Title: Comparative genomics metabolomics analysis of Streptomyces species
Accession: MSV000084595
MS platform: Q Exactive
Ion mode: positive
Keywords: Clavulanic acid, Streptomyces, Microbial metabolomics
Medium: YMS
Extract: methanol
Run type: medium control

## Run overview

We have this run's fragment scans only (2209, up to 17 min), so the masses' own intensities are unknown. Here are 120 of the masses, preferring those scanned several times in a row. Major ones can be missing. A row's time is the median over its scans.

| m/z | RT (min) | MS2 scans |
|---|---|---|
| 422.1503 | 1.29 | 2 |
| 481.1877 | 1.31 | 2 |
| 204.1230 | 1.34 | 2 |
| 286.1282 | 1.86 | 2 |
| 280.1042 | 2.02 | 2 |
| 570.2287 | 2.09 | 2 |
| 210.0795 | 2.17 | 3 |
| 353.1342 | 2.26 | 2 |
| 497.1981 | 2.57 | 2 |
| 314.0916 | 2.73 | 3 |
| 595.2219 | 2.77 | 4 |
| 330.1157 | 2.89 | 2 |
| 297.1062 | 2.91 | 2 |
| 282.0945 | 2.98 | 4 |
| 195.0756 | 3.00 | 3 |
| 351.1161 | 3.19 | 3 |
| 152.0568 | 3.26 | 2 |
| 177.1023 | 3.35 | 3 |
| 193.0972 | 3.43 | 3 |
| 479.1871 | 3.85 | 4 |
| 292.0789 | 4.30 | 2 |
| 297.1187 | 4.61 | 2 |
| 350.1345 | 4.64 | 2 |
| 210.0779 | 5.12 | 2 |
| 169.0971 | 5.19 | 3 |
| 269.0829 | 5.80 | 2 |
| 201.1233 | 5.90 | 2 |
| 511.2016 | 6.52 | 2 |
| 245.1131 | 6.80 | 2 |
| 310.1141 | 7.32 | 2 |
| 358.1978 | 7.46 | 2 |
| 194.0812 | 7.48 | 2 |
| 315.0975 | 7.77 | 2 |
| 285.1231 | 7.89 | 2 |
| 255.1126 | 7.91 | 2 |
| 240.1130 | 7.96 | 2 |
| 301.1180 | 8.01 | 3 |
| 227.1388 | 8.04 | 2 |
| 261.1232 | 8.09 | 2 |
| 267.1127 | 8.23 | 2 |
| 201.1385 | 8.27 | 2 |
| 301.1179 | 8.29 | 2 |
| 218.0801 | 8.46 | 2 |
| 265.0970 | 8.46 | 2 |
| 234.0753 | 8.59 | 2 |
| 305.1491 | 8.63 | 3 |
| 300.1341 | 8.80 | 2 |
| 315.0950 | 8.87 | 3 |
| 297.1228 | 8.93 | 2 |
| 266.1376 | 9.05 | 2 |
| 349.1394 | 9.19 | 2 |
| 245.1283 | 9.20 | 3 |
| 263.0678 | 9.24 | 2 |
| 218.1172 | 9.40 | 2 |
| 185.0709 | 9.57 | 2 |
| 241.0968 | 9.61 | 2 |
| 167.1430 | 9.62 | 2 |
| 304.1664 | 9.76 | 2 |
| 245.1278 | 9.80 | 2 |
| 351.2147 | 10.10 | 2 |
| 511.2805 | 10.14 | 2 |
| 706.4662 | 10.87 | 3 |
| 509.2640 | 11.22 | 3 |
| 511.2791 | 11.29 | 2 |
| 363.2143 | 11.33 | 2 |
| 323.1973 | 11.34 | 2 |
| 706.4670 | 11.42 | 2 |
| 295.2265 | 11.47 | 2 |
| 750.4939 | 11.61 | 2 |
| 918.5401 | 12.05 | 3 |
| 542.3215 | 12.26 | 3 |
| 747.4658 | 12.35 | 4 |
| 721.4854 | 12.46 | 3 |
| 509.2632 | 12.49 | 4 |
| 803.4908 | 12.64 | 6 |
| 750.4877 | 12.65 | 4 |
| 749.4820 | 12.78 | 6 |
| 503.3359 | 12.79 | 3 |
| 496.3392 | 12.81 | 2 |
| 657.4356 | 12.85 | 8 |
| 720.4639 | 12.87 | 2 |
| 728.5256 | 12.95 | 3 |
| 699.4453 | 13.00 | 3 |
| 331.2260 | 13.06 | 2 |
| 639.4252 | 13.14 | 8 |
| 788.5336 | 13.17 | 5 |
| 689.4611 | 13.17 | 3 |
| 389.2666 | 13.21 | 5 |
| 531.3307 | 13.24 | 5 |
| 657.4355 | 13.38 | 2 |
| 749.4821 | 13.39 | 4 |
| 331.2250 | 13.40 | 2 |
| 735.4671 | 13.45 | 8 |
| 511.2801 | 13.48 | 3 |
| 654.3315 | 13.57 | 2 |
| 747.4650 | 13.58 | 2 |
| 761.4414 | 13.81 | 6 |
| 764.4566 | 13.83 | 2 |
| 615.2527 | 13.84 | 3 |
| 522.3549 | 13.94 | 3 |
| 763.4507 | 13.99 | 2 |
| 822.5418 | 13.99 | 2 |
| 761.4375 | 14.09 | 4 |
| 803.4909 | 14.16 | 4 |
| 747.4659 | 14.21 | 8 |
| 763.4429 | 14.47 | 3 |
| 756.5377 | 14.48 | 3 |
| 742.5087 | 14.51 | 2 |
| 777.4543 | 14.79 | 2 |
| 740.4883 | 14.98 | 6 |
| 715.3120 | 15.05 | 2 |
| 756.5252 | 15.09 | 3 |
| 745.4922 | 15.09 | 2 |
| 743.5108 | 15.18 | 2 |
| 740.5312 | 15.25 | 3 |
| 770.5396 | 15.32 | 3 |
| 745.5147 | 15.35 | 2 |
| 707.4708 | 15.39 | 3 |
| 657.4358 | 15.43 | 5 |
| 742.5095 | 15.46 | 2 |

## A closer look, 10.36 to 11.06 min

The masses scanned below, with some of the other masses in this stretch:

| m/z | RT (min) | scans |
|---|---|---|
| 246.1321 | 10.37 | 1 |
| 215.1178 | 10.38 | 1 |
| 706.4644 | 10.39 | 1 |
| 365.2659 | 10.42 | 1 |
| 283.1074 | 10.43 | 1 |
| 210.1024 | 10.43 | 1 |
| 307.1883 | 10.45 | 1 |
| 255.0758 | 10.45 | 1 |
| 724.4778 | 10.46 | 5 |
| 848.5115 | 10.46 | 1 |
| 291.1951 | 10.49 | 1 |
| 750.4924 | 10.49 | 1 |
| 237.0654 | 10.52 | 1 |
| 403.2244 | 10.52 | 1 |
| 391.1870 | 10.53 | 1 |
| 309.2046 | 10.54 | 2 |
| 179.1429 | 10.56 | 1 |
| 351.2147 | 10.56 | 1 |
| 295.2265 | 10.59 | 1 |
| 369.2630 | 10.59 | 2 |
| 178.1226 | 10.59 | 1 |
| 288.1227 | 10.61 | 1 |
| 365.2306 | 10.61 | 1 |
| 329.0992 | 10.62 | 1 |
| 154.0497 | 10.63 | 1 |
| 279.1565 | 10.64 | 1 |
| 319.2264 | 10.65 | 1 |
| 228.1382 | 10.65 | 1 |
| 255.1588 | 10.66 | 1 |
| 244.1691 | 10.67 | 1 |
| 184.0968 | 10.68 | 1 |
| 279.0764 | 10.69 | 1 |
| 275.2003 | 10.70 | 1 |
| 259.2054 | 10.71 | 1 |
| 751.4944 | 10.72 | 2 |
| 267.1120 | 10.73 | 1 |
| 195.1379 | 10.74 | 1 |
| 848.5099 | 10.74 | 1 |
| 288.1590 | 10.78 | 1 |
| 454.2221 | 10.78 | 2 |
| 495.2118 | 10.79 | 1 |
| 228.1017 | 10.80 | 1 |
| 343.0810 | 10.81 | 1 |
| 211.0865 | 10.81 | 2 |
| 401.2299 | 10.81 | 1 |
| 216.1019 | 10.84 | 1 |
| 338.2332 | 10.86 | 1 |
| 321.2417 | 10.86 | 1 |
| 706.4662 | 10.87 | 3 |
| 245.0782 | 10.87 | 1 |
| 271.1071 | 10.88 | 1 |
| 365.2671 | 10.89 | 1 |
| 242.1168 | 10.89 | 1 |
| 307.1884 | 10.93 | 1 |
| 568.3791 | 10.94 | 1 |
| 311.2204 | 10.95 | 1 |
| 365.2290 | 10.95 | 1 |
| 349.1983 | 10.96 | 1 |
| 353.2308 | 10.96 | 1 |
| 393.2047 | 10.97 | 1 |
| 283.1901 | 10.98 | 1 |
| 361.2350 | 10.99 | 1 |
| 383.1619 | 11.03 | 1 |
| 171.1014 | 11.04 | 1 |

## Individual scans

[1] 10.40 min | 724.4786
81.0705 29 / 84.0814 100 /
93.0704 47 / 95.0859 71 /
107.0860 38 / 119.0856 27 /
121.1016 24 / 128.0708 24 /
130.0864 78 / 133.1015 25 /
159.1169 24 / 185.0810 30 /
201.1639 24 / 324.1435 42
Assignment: Fragments with one fitting formula: 159.1169 C12H15+, 133.1015 C10H13+, 130.0864 C6H12NO2+, 128.0708 C6H10NO2+, 121.1016 C9H13+, 119.0856 C9H11+, 107.0860 C8H11+, 95.0859 C7H11+, 93.0704 C7H9+. No confident formula. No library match.

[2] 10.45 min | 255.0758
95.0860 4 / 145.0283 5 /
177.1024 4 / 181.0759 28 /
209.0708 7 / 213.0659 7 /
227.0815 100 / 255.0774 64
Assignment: Ion C14H11N2O3+, likely [M+H]+ of C14H10N2O3; structure open. Estimated probability 0.94.
Fragment ions:
145.0283: C9H5O2+
181.0759: C12H9N2+
209.0708: C13H9N2O+
213.0659: C12H9N2O2+
227.0815: C13H11N2O2+
255.0774: C14H11N2O3+ precursor
Chance of each structure for C14H10N2O3 [M+H]+:
0.15 9H-Pyrido(3,4-b)indole-3-carboxylic acid, 1-acetyl-, CC(=O)c1nc(C(=O)O)cc2c1[nH]c1ccccc12
0.05 O=C(O)c1cc2c([nH]c3ccccc32)c(C=CO)n1 (in silico)
0.03 5-methyl-4-oxo-1H-1,10-phenanthroline-2-carboxylic acid, Cc1cc2cccnc2c2[nH]c(C(=O)O)cc(=O)c12
0.77 none of these

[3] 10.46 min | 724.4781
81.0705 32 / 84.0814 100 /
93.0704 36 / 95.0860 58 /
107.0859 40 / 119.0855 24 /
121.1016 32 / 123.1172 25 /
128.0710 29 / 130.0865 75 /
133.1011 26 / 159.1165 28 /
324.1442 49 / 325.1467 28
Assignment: Candidate ion formulas, none certain: C43H66NO8+, score 0.65. Top candidate: [M+H]+ of C43H65NO8. Under C43H66NO8+: fragment formulas: 324.1442 C16H22NO6+, 159.1165 C12H15+, 133.1011 C10H13+, 130.0865 C6H12NO2+, 128.0710 C6H10NO2+, 123.1172 C9H15+, 121.1016 C9H13+, 119.0855 C9H11+, 107.0859 C8H11+, 95.0860 C7H11+, 93.0704 C7H9+, 84.0814 C5H10N+, 81.0705 C6H9+. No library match.

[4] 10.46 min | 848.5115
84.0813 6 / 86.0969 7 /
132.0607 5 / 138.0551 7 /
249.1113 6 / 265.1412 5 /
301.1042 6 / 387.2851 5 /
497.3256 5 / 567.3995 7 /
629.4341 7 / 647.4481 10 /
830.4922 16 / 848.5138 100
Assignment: Fragments with one fitting formula: 138.0551 C7H8NO2+, 86.0969 C5H12N+, 84.0813 C5H10N+. No confident formula. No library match.

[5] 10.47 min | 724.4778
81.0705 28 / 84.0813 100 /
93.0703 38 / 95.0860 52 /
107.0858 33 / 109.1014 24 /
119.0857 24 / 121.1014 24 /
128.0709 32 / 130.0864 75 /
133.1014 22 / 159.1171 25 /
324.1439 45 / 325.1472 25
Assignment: Candidate ion formulas, none certain: C43H66NO8+, score 0.61. Top candidate: [M+H]+ of C43H65NO8. Under C43H66NO8+: fragment formulas: 324.1439 C16H22NO6+, 159.1171 C12H15+, 133.1014 C10H13+, 130.0864 C6H12NO2+, 128.0709 C6H10NO2+, 121.1014 C9H13+, 119.0857 C9H11+, 109.1014 C8H13+, 107.0858 C8H11+, 95.0860 C7H11+, 93.0703 C7H9+, 84.0813 C5H10N+, 81.0705 C6H9+. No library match.

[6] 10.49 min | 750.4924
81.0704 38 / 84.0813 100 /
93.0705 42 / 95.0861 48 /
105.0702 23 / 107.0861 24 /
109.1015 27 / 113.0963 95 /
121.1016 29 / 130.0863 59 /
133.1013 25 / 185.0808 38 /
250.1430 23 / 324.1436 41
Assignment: Fragments with one fitting formula: 133.1013 C10H13+, 130.0863 C6H12NO2+, 121.1016 C9H13+, 113.0963 C7H13O+, 109.1015 C8H13+, 107.0861 C8H11+, 105.0702 C8H9+, 95.0861 C7H11+, 93.0705 C7H9+, 84.0813 C5H10N+, 81.0704 C6H9+. Candidate ion formulas, none certain: C45H68NO8+, score 0.15. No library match.

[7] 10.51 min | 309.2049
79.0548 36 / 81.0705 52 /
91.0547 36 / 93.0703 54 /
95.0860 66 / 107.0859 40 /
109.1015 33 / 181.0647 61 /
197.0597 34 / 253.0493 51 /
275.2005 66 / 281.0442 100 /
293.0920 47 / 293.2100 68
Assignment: Fragments with one fitting formula: 109.1015 C8H13+, 107.0859 C8H11+, 95.0860 C7H11+, 93.0703 C7H9+, 91.0547 C7H7+, 81.0705 C6H9+. No confident formula. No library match.

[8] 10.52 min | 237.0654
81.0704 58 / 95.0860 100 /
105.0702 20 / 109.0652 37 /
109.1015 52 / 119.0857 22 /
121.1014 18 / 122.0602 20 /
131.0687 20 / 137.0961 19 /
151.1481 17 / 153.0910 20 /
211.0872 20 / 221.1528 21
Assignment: Fragments with one fitting formula: 122.0602 C7H8NO+, 105.0702 C8H9+, 81.0704 C6H9+. No confident formula. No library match.

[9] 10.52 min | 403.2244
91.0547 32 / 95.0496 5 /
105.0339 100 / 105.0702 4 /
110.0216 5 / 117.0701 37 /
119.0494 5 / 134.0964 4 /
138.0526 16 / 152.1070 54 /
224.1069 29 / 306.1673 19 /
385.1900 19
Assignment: Fragments with one fitting formula: 152.1070 C9H14NO+, 117.0701 C9H9+, 91.0547 C7H7+. No confident formula. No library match.

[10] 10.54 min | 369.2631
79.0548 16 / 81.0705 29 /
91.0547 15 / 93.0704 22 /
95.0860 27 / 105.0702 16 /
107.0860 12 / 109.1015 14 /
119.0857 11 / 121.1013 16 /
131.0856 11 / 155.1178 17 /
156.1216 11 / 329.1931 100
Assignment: Best ion formula, uncertain: C21H37O5+. Estimated probability 0.69.
Fragment ions:
79.0548: C6H7+
81.0705: C6H9+
91.0547: C7H7+
93.0704: C7H9+
95.0860: C7H11+
105.0702: C8H9+
107.0860: C8H11+
109.1015: C8H13+
119.0857: C9H11+
121.1013: C9H13+
131.0856: C10H11+
Chance of each structure for C21H36O5 [M+H]+:
0.20 Beta-Cortol, CC12CCC(O)CC1CCC1C2C(O)CC2(C)C1CCC2(O)C(O)CO
0.80 none of these

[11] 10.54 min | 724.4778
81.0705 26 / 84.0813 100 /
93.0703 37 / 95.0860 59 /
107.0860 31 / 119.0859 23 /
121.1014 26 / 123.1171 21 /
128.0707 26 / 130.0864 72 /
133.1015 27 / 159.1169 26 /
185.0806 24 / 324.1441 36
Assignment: Candidate ion formulas, none certain: C43H66NO8+, score 0.68. Top candidate: [M+H]+ of C43H65NO8. Under C43H66NO8+: assigned product ions: 324.1441 C16H22NO6+, 185.0806 C9H13O4+, 159.1169 C12H15+, 133.1015 C10H13+, 130.0864 C6H12NO2+, 128.0707 C6H10NO2+, 123.1171 C9H15+, 121.1014 C9H13+, 119.0859 C9H11+, 107.0860 C8H11+, 95.0860 C7H11+, 93.0703 C7H9+, 84.0813 C5H10N+, 81.0705 C6H9+. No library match.

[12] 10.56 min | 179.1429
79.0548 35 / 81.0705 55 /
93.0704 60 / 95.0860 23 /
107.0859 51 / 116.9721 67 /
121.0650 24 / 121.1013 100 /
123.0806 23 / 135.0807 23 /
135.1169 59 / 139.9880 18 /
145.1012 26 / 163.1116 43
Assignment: Composition C12H19O+; not identified further. Estimated probability 1.00.
Fragment ions:
79.0548: C6H7+
81.0705: C6H9+
93.0704: C7H9+
95.0860: C7H11+
107.0859: C8H11+
121.0650: C8H9O+
121.1013: C9H13+
123.0806: C8H11O+
135.0807: C9H11O+
135.1169: C10H15+
145.1012: C11H13+
163.1116: C11H15O+

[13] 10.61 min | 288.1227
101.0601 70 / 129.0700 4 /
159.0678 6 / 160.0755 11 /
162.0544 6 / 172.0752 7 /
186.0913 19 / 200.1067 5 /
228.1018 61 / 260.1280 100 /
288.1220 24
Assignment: Composition C16H18NO4+; not identified further. Estimated probability 0.99.
Fragment ions:
101.0601: C5H9O2+
129.0700: C10H9+
160.0755: C10H10NO+
162.0544: C9H8NO2+
172.0752: C11H10NO+
186.0913: C12H12NO+
200.1067: C13H14NO+
228.1018: C14H14NO2+
260.1280: C15H18NO3+
288.1220: C16H18NO4+ precursor

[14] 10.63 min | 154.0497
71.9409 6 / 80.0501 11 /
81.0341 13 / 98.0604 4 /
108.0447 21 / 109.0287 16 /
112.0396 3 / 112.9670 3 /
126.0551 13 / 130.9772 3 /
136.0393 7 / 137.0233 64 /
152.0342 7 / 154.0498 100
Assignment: Ion C7H8NO3+, likely [M+H]+ of C7H7NO3; structure open. Estimated probability 0.75.
Fragment ions:
80.0501: C5H6N+
81.0341: C5H5O+
98.0604: C5H8NO+
108.0447: C6H6NO+
109.0287: C6H5O2+
112.0396: C5H6NO2+
126.0551: C6H8NO2+
136.0393: C7H6NO2+
137.0233: C7H5O3+
154.0498: C7H8NO3+ precursor

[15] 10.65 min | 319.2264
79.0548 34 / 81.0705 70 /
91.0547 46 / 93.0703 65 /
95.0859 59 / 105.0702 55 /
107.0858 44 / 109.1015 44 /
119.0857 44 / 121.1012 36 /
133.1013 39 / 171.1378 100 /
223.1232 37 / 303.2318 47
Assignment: Ion C20H31O3+, likely [M+H]+ of C20H30O3; structure open. Estimated probability 0.85.
Fragment ions:
79.0548: C6H7+
81.0705: C6H9+
91.0547: C7H7+
93.0703: C7H9+
95.0859: C7H11+
105.0702: C8H9+
107.0858: C8H11+
109.1015: C8H13+
119.0857: C9H11+
121.1012: C9H13+
133.1013: C10H13+
171.1378: C10H19O2+
Chance of each structure for C20H30O3 [M+H]+:
0.44 Steviol, C=C1CC23CCC4C(C)(C(=O)O)CCCC4(C)C2CCC1(O)C3
0.56 none of these

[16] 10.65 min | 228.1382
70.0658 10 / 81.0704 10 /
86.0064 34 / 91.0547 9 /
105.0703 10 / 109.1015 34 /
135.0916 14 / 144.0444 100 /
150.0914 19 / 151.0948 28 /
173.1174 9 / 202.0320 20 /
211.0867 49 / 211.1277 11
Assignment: Composition C15H18NO+; not identified further. A better scan would help confirm this. Estimated probability 0.91.
Fragment ions:
70.0658: C4H8N+
81.0704: C6H9+
91.0547: C7H7+
105.0703: C8H9+
109.1015: C8H13+
144.0444: C9H6NO+
150.0914: C9H12NO+

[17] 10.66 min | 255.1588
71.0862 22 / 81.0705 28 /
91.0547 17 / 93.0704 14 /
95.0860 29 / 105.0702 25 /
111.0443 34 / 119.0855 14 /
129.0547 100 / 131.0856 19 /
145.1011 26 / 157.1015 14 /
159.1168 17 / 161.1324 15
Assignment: Ion C14H23O4+, likely [M+H]+ of C14H22O4; structure open. Estimated probability 0.94.
Fragment ions:
71.0862: C5H11+
81.0705: C6H9+
91.0547: C7H7+
93.0704: C7H9+
95.0860: C7H11+
105.0702: C8H9+
111.0443: C6H7O2+
119.0855: C9H11+
129.0547: C6H9O3+
131.0856: C10H11+
145.1011: C11H13+
157.1015: C12H13+
159.1168: C12H15+
161.1324: C12H17+

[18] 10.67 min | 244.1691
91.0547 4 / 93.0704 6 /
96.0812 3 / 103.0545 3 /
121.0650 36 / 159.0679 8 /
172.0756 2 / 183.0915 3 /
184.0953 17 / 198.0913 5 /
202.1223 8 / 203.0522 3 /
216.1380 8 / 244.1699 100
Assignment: Composition C16H22NO+; not identified further. Estimated probability 0.91.
Fragment ions:
91.0547: C7H7+
93.0704: C7H9+
96.0812: C6H10N+
103.0545: C8H7+
121.0650: C8H9O+
159.0679: C10H9NO+•
172.0756: C11H10NO+
202.1223: C13H16NO+
216.1380: C14H18NO+
244.1699: C16H22NO+ precursor

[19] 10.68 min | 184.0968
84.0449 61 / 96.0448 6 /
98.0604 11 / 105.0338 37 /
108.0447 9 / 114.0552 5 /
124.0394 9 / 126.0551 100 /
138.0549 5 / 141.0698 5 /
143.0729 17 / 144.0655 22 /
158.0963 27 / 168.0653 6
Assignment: Composition C9H14NO3+; not identified further. Estimated probability 0.99.
Fragment ions:
84.0449: C4H6NO+
96.0448: C5H6NO+
98.0604: C5H8NO+
105.0338: C7H5O+
108.0447: C6H6NO+
114.0552: C5H8NO2+
124.0394: C6H6NO2+
126.0551: C6H8NO2+
138.0549: C7H8NO2+
144.0655: C6H10NO3+
168.0653: C8H10NO3+

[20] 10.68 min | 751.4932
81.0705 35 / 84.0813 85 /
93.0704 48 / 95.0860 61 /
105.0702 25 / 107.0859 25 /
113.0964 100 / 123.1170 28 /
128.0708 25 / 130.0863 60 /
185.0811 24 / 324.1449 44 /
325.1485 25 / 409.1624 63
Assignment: Fragments with one fitting formula: 130.0863 C6H12NO2+, 128.0708 C6H10NO2+, 123.1170 C9H15+, 113.0964 C7H13O+, 107.0859 C8H11+, 105.0702 C8H9+, 95.0860 C7H11+, 93.0704 C7H9+, 84.0813 C5H10N+, 81.0705 C6H9+. No confident formula. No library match.

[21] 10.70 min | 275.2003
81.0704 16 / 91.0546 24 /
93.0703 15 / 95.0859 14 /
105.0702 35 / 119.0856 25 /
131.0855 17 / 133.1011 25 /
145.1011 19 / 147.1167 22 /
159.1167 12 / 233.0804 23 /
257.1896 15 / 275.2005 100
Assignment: Composition C18H27O2+; not identified further. Estimated probability 1.00. Likely class: Fatty Acyls.
Fragment ions:
81.0704: C6H9+
91.0546: C7H7+
93.0703: C7H9+
95.0859: C7H11+
105.0702: C8H9+
119.0856: C9H11+
131.0855: C10H11+
133.1011: C10H13+
145.1011: C11H13+
147.1167: C11H15+
159.1167: C12H15+
257.1896: C18H25O+
275.2005: C18H27O2+ precursor

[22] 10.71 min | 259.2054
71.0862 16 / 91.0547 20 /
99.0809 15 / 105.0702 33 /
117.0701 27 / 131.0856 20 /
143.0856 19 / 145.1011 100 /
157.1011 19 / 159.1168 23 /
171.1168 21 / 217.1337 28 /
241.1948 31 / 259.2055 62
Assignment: Composition C18H27O+; not identified further. Estimated probability 1.00. Likely class: Fatty Acyls.
Fragment ions:
71.0862: C5H11+
91.0547: C7H7+
99.0809: C6H11O+
105.0702: C8H9+
117.0701: C9H9+
131.0856: C10H11+
143.0856: C11H11+
145.1011: C11H13+
157.1011: C12H13+
159.1168: C12H15+
171.1168: C13H15+
241.1948: C18H25+
259.2055: C18H27O+ precursor

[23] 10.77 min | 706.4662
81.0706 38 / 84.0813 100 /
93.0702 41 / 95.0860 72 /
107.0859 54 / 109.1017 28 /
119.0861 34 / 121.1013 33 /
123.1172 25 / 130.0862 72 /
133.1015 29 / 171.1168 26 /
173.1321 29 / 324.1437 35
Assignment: Fragments with one fitting formula: 171.1168 C13H15+, 133.1015 C10H13+, 130.0862 C6H12NO2+, 123.1172 C9H15+, 121.1013 C9H13+, 119.0861 C9H11+, 109.1017 C8H13+, 107.0859 C8H11+, 95.0860 C7H11+, 93.0702 C7H9+, 84.0813 C5H10N+. Candidate ion formulas, none certain: C43H64NO7+, score 0.10. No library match.

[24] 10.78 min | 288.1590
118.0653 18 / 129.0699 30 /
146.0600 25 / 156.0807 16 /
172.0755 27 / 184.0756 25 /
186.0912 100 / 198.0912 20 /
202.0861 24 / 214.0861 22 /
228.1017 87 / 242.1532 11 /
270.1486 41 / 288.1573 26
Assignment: Ion C17H22NO3+, likely [M+H]+ of C17H21NO3; structure open. Estimated probability 0.84.
Fragment ions:
118.0653: C8H8N+
129.0699: C10H9+
146.0600: C9H8NO+
156.0807: C11H10N+
172.0755: C11H10NO+
184.0756: C12H10NO+
186.0912: C12H12NO+
198.0912: C13H12NO+
202.0861: C12H12NO2+
214.0861: C13H12NO2+
228.1017: C14H14NO2+
270.1486: C17H20NO2+
288.1573: C17H22NO3+ precursor

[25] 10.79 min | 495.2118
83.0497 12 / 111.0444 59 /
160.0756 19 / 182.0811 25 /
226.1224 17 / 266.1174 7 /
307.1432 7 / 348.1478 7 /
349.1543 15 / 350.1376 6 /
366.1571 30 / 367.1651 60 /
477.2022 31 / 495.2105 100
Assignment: Composition C27H31N2O7+; not identified further. Estimated probability 0.99.
Fragment ions:
83.0497: C5H7O+
111.0444: C6H7O2+
160.0756: C10H10NO+
182.0811: C9H12NO3+
226.1224: C15H16NO+
266.1174: C17H16NO2+
348.1478: C21H20N2O3+•
349.1543: C21H21N2O3+
366.1571: C21H22N2O4+•
367.1651: C21H23N2O4+
477.2022: C27H29N2O6+
495.2105: C27H31N2O7+ precursor

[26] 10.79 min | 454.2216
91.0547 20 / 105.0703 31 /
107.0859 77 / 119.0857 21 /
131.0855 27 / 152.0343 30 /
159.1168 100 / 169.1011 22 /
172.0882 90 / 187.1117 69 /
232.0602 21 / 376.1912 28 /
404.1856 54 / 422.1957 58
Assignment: Composition C26H32NO6+; not identified further. Estimated probability 0.94.
Fragment ions:
91.0547: C7H7+
105.0703: C8H9+
107.0859: C8H11+
119.0857: C9H11+
131.0855: C10H11+
152.0343: C7H6NO3+
159.1168: C12H15+
169.1011: C13H13+
172.0882: C12H12O+•
187.1117: C13H15O+
232.0602: C12H10NO4+
376.1912: C24H26NO3+
404.1856: C25H26NO4+
422.1957: C25H28NO5+

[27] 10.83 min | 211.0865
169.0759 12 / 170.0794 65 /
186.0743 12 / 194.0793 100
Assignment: Composition C13H11N2O+; not identified further. Some main peaks are unassigned, so the spectrum may be mixed.

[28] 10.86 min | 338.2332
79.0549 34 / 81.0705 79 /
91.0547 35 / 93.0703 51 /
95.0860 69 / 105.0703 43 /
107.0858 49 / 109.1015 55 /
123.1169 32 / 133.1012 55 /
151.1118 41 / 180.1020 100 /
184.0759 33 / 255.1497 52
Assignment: Fragments with one fitting formula: 151.1118 C10H15O+, 133.1012 C10H13+, 123.1169 C9H15+, 109.1015 C8H13+, 107.0858 C8H11+, 105.0703 C8H9+, 95.0860 C7H11+, 93.0703 C7H9+, 91.0547 C7H7+. No confident formula. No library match.

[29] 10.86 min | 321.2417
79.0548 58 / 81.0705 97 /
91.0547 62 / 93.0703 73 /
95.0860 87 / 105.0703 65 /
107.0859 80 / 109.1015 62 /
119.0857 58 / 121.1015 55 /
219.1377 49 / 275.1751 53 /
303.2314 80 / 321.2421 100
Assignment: Composition C20H33O3+; not identified further. Estimated probability 1.00.
Fragment ions:
79.0548: C6H7+
81.0705: C6H9+
91.0547: C7H7+
93.0703: C7H9+
95.0860: C7H11+
105.0703: C8H9+
107.0859: C8H11+
109.1015: C8H13+
119.0857: C9H11+
121.1015: C9H13+
219.1377: C14H19O2+
303.2314: C20H31O2+
321.2421: C20H33O3+ precursor

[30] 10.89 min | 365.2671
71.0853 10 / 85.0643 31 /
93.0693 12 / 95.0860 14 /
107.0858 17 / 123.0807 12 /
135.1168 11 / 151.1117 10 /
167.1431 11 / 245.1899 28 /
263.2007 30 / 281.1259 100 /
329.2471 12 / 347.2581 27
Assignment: Composition C22H37O4+; not identified further. Estimated probability 0.92.
Fragment ions:
71.0853: C5H11+
85.0643: C5H9O+
93.0693: C7H9+
95.0860: C7H11+
107.0858: C8H11+
123.0807: C8H11O+
135.1168: C10H15+
151.1117: C10H15O+
167.1431: C11H19O+
245.1899: C17H25O+
263.2007: C17H27O2+
329.2471: C22H33O2+
347.2581: C22H35O3+

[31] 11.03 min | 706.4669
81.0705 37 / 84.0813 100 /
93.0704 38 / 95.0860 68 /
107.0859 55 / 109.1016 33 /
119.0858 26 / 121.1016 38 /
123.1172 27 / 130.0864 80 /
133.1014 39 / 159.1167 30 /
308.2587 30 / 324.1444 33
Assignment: Fragments with one fitting formula: 159.1167 C12H15+, 133.1014 C10H13+, 130.0864 C6H12NO2+, 123.1172 C9H15+, 121.1016 C9H13+, 119.0858 C9H11+, 109.1016 C8H13+, 107.0859 C8H11+, 95.0860 C7H11+, 93.0704 C7H9+, 84.0813 C5H10N+. Candidate ion formulas, none certain: C43H64NO7+, score 0.43. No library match.

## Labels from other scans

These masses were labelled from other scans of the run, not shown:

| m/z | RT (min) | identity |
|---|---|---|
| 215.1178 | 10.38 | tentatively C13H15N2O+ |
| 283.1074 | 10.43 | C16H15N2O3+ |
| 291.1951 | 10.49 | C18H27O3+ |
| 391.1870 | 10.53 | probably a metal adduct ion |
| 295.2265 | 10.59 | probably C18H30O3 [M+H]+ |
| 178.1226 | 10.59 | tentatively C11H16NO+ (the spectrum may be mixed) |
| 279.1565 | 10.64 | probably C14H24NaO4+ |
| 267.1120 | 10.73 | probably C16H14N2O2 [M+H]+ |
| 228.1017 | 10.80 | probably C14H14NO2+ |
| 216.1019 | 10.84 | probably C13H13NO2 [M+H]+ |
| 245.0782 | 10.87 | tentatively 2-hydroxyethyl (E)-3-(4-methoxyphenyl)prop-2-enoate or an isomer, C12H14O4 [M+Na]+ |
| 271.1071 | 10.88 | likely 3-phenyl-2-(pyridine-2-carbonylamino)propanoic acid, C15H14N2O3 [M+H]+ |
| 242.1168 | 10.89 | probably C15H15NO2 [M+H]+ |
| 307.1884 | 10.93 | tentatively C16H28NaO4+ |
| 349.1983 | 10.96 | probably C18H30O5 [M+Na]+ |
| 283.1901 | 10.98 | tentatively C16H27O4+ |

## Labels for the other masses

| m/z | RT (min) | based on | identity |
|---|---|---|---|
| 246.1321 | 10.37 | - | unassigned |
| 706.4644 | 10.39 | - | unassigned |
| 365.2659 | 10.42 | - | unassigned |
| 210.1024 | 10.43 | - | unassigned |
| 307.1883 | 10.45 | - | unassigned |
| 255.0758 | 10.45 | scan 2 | probably C14H10N2O3 [M+H]+ |
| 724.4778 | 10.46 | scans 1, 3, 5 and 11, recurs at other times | unassigned (perhaps background, or a peak's tail) |
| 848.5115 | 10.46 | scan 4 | unassigned |
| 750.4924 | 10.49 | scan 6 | unassigned |
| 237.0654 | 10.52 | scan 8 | unassigned |
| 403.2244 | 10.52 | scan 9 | unassigned |
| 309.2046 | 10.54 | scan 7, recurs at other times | unassigned (perhaps background, or a peak's tail) |
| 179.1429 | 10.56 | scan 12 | C12H19O+ |
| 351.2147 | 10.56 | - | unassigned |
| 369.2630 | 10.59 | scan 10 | tentatively C21H37O5+ |
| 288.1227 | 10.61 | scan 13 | C16H18NO4+ |
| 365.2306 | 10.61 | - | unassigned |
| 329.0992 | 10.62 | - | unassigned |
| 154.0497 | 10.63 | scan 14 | probably C7H7NO3 [M+H]+ |
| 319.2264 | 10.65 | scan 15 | probably C20H30O3 [M+H]+ |
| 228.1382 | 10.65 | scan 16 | probably C15H18NO+ |
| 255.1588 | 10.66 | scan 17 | probably C14H22O4 [M+H]+ |
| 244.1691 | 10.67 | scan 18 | C16H22NO+ |
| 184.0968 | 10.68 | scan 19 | C9H14NO3+ |
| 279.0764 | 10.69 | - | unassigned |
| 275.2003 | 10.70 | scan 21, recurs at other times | C18H27O2+ (perhaps background, or a peak's tail) |
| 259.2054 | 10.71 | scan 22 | C18H27O+ |
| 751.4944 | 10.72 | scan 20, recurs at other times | unassigned (perhaps background, or a peak's tail) |
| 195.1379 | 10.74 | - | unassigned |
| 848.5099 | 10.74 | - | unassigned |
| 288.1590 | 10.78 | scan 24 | probably C17H21NO3 [M+H]+ |
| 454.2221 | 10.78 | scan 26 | C26H32NO6+ |
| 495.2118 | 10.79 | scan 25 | C27H31N2O7+ |
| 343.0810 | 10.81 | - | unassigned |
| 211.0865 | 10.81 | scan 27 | probably C13H11N2O+ (the spectrum may be mixed) |
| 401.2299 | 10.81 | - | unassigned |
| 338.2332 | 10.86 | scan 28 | unassigned |
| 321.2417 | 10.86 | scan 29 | C20H33O3+ |
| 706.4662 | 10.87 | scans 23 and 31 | unassigned |
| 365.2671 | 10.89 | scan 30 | C22H37O4+ |
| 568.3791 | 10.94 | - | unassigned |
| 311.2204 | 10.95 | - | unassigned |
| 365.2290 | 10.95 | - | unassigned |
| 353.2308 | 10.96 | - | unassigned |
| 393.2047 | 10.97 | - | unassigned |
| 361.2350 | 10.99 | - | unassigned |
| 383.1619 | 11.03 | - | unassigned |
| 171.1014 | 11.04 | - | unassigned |